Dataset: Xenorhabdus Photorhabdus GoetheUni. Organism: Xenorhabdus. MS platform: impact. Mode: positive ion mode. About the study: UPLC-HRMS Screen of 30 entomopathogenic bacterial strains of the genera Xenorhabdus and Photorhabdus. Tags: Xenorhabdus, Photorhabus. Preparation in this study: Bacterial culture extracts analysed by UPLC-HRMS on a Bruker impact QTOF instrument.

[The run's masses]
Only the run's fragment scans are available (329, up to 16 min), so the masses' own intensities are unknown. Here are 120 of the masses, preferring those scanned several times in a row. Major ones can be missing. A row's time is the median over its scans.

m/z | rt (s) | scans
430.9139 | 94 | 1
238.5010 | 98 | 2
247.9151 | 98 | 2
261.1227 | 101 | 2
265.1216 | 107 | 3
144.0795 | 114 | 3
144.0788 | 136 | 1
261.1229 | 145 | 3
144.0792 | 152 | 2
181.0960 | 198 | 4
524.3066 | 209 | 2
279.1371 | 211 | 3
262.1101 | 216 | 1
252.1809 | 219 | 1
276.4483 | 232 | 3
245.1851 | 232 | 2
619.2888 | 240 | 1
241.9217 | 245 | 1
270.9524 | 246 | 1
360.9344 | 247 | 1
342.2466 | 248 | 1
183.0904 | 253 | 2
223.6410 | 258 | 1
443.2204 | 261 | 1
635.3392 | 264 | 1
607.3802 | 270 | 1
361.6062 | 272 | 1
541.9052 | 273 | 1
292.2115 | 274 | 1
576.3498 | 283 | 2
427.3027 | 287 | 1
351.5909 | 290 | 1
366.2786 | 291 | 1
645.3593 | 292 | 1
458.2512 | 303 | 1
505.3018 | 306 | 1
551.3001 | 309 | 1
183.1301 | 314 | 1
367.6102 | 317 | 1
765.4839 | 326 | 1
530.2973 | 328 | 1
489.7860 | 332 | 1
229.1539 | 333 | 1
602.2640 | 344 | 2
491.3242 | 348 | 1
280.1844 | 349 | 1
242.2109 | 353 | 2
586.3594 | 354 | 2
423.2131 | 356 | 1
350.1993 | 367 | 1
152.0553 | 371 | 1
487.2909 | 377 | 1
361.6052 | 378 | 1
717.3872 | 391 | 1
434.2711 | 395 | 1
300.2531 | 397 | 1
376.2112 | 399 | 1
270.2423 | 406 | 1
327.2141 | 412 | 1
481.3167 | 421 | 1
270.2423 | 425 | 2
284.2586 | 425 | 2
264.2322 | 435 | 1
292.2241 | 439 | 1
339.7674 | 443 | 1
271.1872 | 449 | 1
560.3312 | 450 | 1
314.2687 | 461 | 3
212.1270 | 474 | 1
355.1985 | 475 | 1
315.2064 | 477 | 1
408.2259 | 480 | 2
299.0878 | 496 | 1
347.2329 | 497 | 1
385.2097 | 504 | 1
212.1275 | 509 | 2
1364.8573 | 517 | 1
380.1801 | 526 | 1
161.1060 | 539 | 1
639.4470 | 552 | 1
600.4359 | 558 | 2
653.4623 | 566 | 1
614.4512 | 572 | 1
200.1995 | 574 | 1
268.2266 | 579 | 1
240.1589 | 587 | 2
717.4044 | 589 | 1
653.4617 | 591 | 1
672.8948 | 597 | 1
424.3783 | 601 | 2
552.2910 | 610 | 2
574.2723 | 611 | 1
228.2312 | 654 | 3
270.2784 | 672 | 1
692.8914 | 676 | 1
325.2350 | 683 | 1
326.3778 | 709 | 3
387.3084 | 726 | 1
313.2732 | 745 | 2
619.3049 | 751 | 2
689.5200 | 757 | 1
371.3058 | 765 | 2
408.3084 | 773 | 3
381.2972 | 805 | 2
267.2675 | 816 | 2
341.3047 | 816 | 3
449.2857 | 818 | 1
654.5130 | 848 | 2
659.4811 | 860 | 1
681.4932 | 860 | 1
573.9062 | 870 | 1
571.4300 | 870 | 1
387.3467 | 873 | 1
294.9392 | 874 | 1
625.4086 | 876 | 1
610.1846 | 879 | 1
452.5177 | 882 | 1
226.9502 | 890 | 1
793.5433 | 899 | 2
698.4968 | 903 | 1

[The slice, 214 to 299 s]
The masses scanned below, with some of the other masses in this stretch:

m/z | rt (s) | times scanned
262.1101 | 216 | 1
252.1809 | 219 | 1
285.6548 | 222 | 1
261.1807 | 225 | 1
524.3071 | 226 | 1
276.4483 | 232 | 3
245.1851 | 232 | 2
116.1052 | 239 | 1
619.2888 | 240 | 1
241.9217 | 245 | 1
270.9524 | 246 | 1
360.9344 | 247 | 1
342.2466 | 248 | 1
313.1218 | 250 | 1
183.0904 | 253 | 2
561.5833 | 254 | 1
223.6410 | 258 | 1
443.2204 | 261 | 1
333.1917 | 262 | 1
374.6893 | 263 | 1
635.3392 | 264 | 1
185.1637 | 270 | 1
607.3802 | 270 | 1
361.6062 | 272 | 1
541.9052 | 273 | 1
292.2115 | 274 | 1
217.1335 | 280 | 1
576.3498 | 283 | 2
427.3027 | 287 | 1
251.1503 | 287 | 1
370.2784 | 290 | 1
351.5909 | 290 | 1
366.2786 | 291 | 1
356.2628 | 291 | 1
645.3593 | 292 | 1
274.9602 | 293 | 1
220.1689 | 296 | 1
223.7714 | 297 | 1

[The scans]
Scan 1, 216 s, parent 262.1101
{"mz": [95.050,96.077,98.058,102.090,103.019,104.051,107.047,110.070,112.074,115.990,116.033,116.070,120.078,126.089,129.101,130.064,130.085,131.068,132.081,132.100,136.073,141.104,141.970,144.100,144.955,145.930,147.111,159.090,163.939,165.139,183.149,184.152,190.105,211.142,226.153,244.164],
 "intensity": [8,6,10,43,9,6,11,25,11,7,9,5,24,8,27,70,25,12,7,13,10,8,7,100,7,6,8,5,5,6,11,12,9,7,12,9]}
Small ions: 116.070 C5H10NO2+, 116.033 C4H6NO3+. Tentative formulas, best first: C11H20NO4S+ 0.48.

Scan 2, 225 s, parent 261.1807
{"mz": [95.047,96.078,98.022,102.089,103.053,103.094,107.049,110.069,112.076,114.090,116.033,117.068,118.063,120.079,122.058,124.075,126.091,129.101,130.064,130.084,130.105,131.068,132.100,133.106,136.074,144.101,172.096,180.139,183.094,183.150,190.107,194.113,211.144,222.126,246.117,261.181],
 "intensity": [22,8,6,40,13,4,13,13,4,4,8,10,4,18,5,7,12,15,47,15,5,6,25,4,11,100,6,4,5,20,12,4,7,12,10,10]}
C12H25N2O4+; most likely C12H24N2O4 as [M+H]+. No structure assigned. Likely class: Carboxylic acids and derivatives.
Peak assignments: m/z 95.047 C6H7O+; m/z 96.078 C6H10N+ (C6H15NO4 lost); m/z 98.022 C4H4NO2+; m/z 102.089 C5H12NO+ (C7H13NO3 lost); m/z 103.053 C8H7+; m/z 107.049 C7H7O+; m/z 116.033 C4H6NO3+ (C8H19NO lost); m/z 117.068 C9H9+; m/z 118.063 C8H8N+; m/z 120.079 C8H10N+; m/z 122.058 C7H8NO+; m/z 124.075 C7H10NO+; m/z 126.091 C7H12NO+ (C5H13NO3 lost); m/z 129.101 C6H13N2O+ (C6H12O3 lost); m/z 130.064 C9H8N+; m/z 130.084 C6H12NO2+ (C6H13NO2 lost); m/z 132.100 C6H14NO2+ (C6H11NO2 lost); m/z 136.074 C8H10NO+; m/z 144.101 C7H14NO2+ (C5H11NO2 lost); m/z 172.096 C8H14NO3+ (C4H11NO lost); m/z 190.107 C8H16NO4+ (C4H9N lost); m/z 211.144 C11H19N2O2+; m/z 261.181 C12H25N2O4+ precursor

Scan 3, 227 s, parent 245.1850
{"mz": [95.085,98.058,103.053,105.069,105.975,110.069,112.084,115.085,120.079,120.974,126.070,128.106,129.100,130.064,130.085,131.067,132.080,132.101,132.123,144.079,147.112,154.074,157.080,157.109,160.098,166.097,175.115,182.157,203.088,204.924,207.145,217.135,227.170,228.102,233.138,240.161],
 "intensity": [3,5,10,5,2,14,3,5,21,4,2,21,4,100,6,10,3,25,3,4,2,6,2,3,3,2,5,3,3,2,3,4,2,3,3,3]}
C12H25N2O3+; most likely C12H24N2O3 as [M+H]+. No structure assigned.
Peak assignments: m/z 98.058 C5H8NO+ (C7H17NO2 lost); m/z 103.053 C8H7+; m/z 105.069 C8H9+; m/z 115.085 C5H11N2O+ (C7H14O2 lost); m/z 120.079 C8H10N+; m/z 128.106 C7H14NO+ (C5H11NO2 lost); m/z 130.064 C9H8N+; m/z 130.085 C6H12NO2+ (C6H13NO lost); m/z 132.101 C6H14NO2+ (C6H11NO lost)

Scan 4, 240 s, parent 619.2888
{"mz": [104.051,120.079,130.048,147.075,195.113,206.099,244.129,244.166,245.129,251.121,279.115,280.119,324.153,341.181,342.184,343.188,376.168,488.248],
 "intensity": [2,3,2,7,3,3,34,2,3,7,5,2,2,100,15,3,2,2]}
C29H43N6O7S+; most likely C29H42N6O7S as [M+H]+. No structure assigned. Likely class: Polypeptides.
Peak assignments: m/z 147.075 C5H11N2O3+
Ranked candidates for C29H42N6O7S [M+H]+: CSCCC(N)C(=O)NC(Cc1ccccc1)C(=O)N1CCCC1C(=O)N1CCCC1C(=O)NC(CCC(N)=O)C(=O)O (in silico) 22%; not listed 78%

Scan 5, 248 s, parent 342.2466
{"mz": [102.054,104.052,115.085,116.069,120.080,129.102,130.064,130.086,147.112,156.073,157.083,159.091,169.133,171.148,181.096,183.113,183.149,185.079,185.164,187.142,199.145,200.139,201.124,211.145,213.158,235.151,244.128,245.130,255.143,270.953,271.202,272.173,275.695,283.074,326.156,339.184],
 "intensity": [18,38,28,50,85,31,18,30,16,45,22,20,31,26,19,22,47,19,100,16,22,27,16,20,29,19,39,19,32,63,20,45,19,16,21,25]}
Small ions: 116.069 C5H10NO2+, 115.085 C5H11N2O+, 102.054 C4H8NO2+.

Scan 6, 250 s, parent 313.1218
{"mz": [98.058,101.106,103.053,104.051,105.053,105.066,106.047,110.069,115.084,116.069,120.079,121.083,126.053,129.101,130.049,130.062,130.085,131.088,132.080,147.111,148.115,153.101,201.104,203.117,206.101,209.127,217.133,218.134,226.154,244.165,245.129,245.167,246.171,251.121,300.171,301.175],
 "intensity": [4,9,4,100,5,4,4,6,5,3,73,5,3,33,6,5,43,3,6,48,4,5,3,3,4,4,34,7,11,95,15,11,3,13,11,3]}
Small ions: 115.084 C5H11N2O+, 101.106 C5H13N2+.

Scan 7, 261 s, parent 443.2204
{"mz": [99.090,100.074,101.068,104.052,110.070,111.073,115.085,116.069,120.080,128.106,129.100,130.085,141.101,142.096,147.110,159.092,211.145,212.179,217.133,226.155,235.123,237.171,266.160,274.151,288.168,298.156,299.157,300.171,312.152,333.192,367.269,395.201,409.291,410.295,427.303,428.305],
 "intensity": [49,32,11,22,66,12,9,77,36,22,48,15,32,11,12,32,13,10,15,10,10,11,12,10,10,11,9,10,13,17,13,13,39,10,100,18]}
Small ions: 116.069 C5H10NO2+, 115.085 C5H11N2O+, 101.068 C4H9N2O+, 99.090 C5H11N2+.

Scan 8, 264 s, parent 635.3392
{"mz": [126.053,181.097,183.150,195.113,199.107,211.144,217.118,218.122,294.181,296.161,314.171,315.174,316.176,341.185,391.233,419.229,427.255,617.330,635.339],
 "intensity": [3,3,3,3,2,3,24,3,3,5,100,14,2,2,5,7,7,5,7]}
C30H47N6O9+; most likely C30H46N6O9 as [M+H]+. No structure assigned. Likely class: Polypeptides.
Peak assignments: m/z 296.161 C19H22NO2+; m/z 419.229 C21H31N4O5+; m/z 617.330 C30H45N6O8+ (H2O lost); m/z 635.339 C30H47N6O9+ precursor
Ranked candidates for C30H46N6O9 [M+H]+: CC(C)CC(NC(=O)C1CCCN1C(=O)C1CCC(=O)N1)C(=O)N1CCCC1C(=O)N1CCCC1C(=O)NC(C(=O)O)C(C)O (in silico) 13%; CCC(C)C(NC(=O)C1CCCN1C(=O)C1CCC(=O)N1)C(=O)N1CCCC1C(=O)N1CCCC1C(=O)NC(C(=O)O)C(C)O (in silico) 3%; not listed 84%

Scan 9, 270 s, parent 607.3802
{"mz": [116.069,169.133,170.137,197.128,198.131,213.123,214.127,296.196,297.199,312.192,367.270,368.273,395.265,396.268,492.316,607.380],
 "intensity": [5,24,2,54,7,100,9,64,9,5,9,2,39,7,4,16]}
Tentatively CC(C)C(NC(=O)C1CCCN1)C(=O)NC(C(=O)NC(C(=O)N1CCCC1C(=O)N1CCCC1C(=O)O)C(C)C)C(C)C or a related isomer (C30H50N6O7, [M+H]+). Likely class: Polypeptides.
Peak assignments: m/z 116.069 C5H10NO2+; m/z 169.133 C9H17N2O+; m/z 197.128 C10H17N2O2+; m/z 492.316 C25H42N5O5+ (C5H9NO2 lost); m/z 607.380 C30H51N6O7+ precursor

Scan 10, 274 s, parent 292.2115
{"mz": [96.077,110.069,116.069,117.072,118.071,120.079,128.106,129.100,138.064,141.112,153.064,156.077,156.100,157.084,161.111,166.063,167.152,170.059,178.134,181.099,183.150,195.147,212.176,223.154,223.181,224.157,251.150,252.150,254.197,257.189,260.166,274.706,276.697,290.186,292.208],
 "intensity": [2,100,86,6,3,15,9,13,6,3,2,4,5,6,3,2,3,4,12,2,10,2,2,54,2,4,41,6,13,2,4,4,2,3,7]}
Small ions: 116.069 C5H10NO2+.

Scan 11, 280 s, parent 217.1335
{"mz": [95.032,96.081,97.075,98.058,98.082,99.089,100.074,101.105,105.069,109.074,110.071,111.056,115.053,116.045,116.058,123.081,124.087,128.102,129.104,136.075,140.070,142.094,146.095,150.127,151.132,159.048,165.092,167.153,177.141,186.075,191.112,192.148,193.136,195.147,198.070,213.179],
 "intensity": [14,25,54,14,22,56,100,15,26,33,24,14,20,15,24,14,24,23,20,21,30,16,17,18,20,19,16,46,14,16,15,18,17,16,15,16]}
Tentative formulas, best first: C13H17N2O+ 0.51. Top candidate: [M+H]+ of C13H16N2O. If C13H17N2O+: fragment formulas: 150.127 C10H16N+, 146.095 C10H12N+, 136.075 C8H10NO+, 123.081 C8H11O+, 115.053 C9H7+, 111.056 C5H7N2O+, 109.074 C6H9N2+, 105.069 C8H9+, 101.105 C5H13N2+, 100.074 C5H10NO+, 99.089 C5H11N2+, 98.058 C5H8NO+, 97.075 C5H9N2+, 96.081 C6H10N+.

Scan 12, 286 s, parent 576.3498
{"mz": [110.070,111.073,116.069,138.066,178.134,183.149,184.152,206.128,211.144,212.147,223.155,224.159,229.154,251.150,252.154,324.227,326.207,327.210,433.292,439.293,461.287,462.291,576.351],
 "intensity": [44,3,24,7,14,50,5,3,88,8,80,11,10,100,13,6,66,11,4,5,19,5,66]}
C28H46N7O6+; most likely C28H45N7O6 as [M+H]+. No structure assigned. Likely class: Polypeptides.
Peak assignments: m/z 110.070 C5H8N3+; m/z 116.069 C5H10NO2+; m/z 138.066 C6H8N3O+; m/z 183.149 C10H19N2O+; m/z 576.351 C28H46N7O6+ precursor
Ranked candidates for C28H45N7O6 [M+H]+: CC(C)CC(NC(=O)C1CCCN1C(=O)C(CC(C)C)NC(=O)C(N)Cc1cnc[nH]1)C(=O)N1CCCC1C(=O)O 13%; CCC(C)C(NC(=O)C1CCCN1C(=O)C(NC(=O)C(N)Cc1cnc[nH]1)C(C)CC)C(=O)N1CCCC1C(=O)O (in silico) 4%; CCC(C)C(NC(=O)C(N)Cc1cnc[nH]1)C(=O)N1CCCC1C(=O)NC(CC(C)C)C(=O)N1CCCC1C(=O)O (in silico) 3%; not listed 80%

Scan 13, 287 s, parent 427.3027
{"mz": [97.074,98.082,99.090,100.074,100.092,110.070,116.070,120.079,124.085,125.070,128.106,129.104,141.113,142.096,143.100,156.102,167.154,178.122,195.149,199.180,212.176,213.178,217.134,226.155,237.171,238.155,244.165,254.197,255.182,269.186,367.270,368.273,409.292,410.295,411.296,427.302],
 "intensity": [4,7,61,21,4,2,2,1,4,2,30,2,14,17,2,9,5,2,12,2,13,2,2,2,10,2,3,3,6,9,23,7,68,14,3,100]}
Formula C20H38N6O4, ion [M+H]+. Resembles leupeptin (CC(=O)NC(CC(C)C)C(=O)NC(CC(C)C)C(=O)NC(C=O)CCCN=C(N)N) but not peak for peak; possibly an isomer. Belongs to Carboxylic acids and derivatives.
Peak assignments: m/z 99.090 C5H11N2+; m/z 100.074 C5H10NO+; m/z 128.106 C7H14NO+; m/z 141.113 C6H13N4+; m/z 142.096 C6H12N3O+; m/z 156.102 C8H14NO2+; m/z 167.154 C10H19N2+; m/z 195.149 C11H19N2O+; m/z 237.171 C12H21N4O+ (C8H18N2O3 lost); m/z 367.270 C19H35N4O3+ (CH4N2O lost); m/z 409.292 C20H37N6O3+ (H2O lost); m/z 427.302 C20H39N6O4+ precursor

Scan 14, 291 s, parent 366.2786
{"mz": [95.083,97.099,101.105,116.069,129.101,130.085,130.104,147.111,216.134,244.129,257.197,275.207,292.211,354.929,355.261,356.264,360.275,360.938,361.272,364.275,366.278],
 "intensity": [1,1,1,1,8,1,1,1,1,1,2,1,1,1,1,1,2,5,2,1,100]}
Small ions: 116.069 C5H10NO2+, 101.105 C5H13N2+, 97.099 C7H13+.

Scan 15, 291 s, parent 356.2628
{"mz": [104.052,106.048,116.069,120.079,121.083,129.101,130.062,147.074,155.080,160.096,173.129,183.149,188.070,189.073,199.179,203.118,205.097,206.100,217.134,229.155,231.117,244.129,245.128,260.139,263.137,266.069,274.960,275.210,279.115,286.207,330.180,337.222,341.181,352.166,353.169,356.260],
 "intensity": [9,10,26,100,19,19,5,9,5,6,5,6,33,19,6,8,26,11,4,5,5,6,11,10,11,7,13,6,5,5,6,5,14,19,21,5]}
Small ions: 116.069 C5H10NO2+, 106.048 C3H8NO3+.

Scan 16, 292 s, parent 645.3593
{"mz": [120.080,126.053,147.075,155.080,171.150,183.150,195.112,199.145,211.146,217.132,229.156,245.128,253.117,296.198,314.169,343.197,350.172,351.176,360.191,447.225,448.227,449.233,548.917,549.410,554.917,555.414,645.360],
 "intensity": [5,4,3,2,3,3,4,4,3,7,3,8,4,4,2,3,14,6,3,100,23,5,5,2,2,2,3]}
C32H49N6O8+; most likely C32H48N6O8 as [M+H]+. No structure assigned. Likely class: Polypeptides.
Peak assignments: m/z 120.080 C8H10N+; m/z 195.112 C10H15N2O2+; m/z 217.132 C13H17N2O+; m/z 350.172 C22H24NO3+; m/z 447.225 C22H31N4O6+ (C10H18N2O2 lost); m/z 645.360 C32H49N6O8+ precursor
Ranked candidates for C32H48N6O8 [M+H]+: CC(C)C(N)C(=O)NC(C(=O)N1CCCC1C(=O)N1CCCC1C(=O)NC(Cc1ccccc1)C(=O)NC(CO)C(=O)O)C(C)C (in silico) 9%; CCC(N)C(=O)NC(C(=O)N1CCCC1C(=O)N1CCCC1C(=O)NC(Cc1ccccc1)C(=O)NC(CO)C(=O)O)C(C)CC (in silico) 5%; not listed 86%

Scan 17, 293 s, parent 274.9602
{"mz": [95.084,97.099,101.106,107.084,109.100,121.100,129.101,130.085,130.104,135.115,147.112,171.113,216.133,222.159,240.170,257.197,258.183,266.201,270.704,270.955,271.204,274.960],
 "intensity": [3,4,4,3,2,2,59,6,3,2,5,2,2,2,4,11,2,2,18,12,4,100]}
Unassigned.

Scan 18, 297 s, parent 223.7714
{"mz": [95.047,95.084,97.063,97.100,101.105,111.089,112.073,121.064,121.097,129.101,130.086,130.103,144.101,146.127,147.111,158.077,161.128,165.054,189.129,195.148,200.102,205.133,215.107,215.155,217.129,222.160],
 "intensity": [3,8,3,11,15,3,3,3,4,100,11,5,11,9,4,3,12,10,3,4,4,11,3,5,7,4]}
No confident match or formula.

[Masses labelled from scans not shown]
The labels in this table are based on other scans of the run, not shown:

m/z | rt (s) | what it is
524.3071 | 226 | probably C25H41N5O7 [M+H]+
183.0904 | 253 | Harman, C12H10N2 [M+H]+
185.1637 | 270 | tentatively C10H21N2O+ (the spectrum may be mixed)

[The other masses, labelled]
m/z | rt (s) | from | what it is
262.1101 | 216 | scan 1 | unlabelled
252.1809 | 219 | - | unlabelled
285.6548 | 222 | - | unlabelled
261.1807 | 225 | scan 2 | probably C12H24N2O4 [M+H]+
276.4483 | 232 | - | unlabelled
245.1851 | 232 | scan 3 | probably C12H24N2O3 [M+H]+
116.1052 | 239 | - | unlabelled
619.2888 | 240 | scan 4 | probably C29H42N6O7S [M+H]+
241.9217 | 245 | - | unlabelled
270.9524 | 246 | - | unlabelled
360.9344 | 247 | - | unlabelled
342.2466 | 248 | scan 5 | unlabelled
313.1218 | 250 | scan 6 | unlabelled
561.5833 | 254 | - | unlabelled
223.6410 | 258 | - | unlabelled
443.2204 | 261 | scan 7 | unlabelled
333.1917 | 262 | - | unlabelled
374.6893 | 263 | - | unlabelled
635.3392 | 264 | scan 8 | probably C30H46N6O9 [M+H]+
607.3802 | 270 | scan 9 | tentatively CC(C)C(NC(=O)C1CCCN1)C(=O)NC(C(=O)NC(C(=O)N1CCCC1C(=O)N1CCCC1C(=O)O)C(C)C)C(C)C or an isomer, C30H50N6O7 [M+H]+
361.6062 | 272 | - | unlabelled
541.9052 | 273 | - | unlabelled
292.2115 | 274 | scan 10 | unlabelled
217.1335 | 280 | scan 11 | unlabelled
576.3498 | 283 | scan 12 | probably C28H45N7O6 [M+H]+
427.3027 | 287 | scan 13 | tentatively leupeptin or an isomer, C20H38N6O4 [M+H]+
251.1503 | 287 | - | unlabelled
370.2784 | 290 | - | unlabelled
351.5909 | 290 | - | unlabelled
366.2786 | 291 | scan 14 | unlabelled
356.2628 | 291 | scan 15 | unlabelled
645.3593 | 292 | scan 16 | probably C32H48N6O8 [M+H]+
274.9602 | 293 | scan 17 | unlabelled
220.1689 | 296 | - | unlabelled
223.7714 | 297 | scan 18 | unlabelled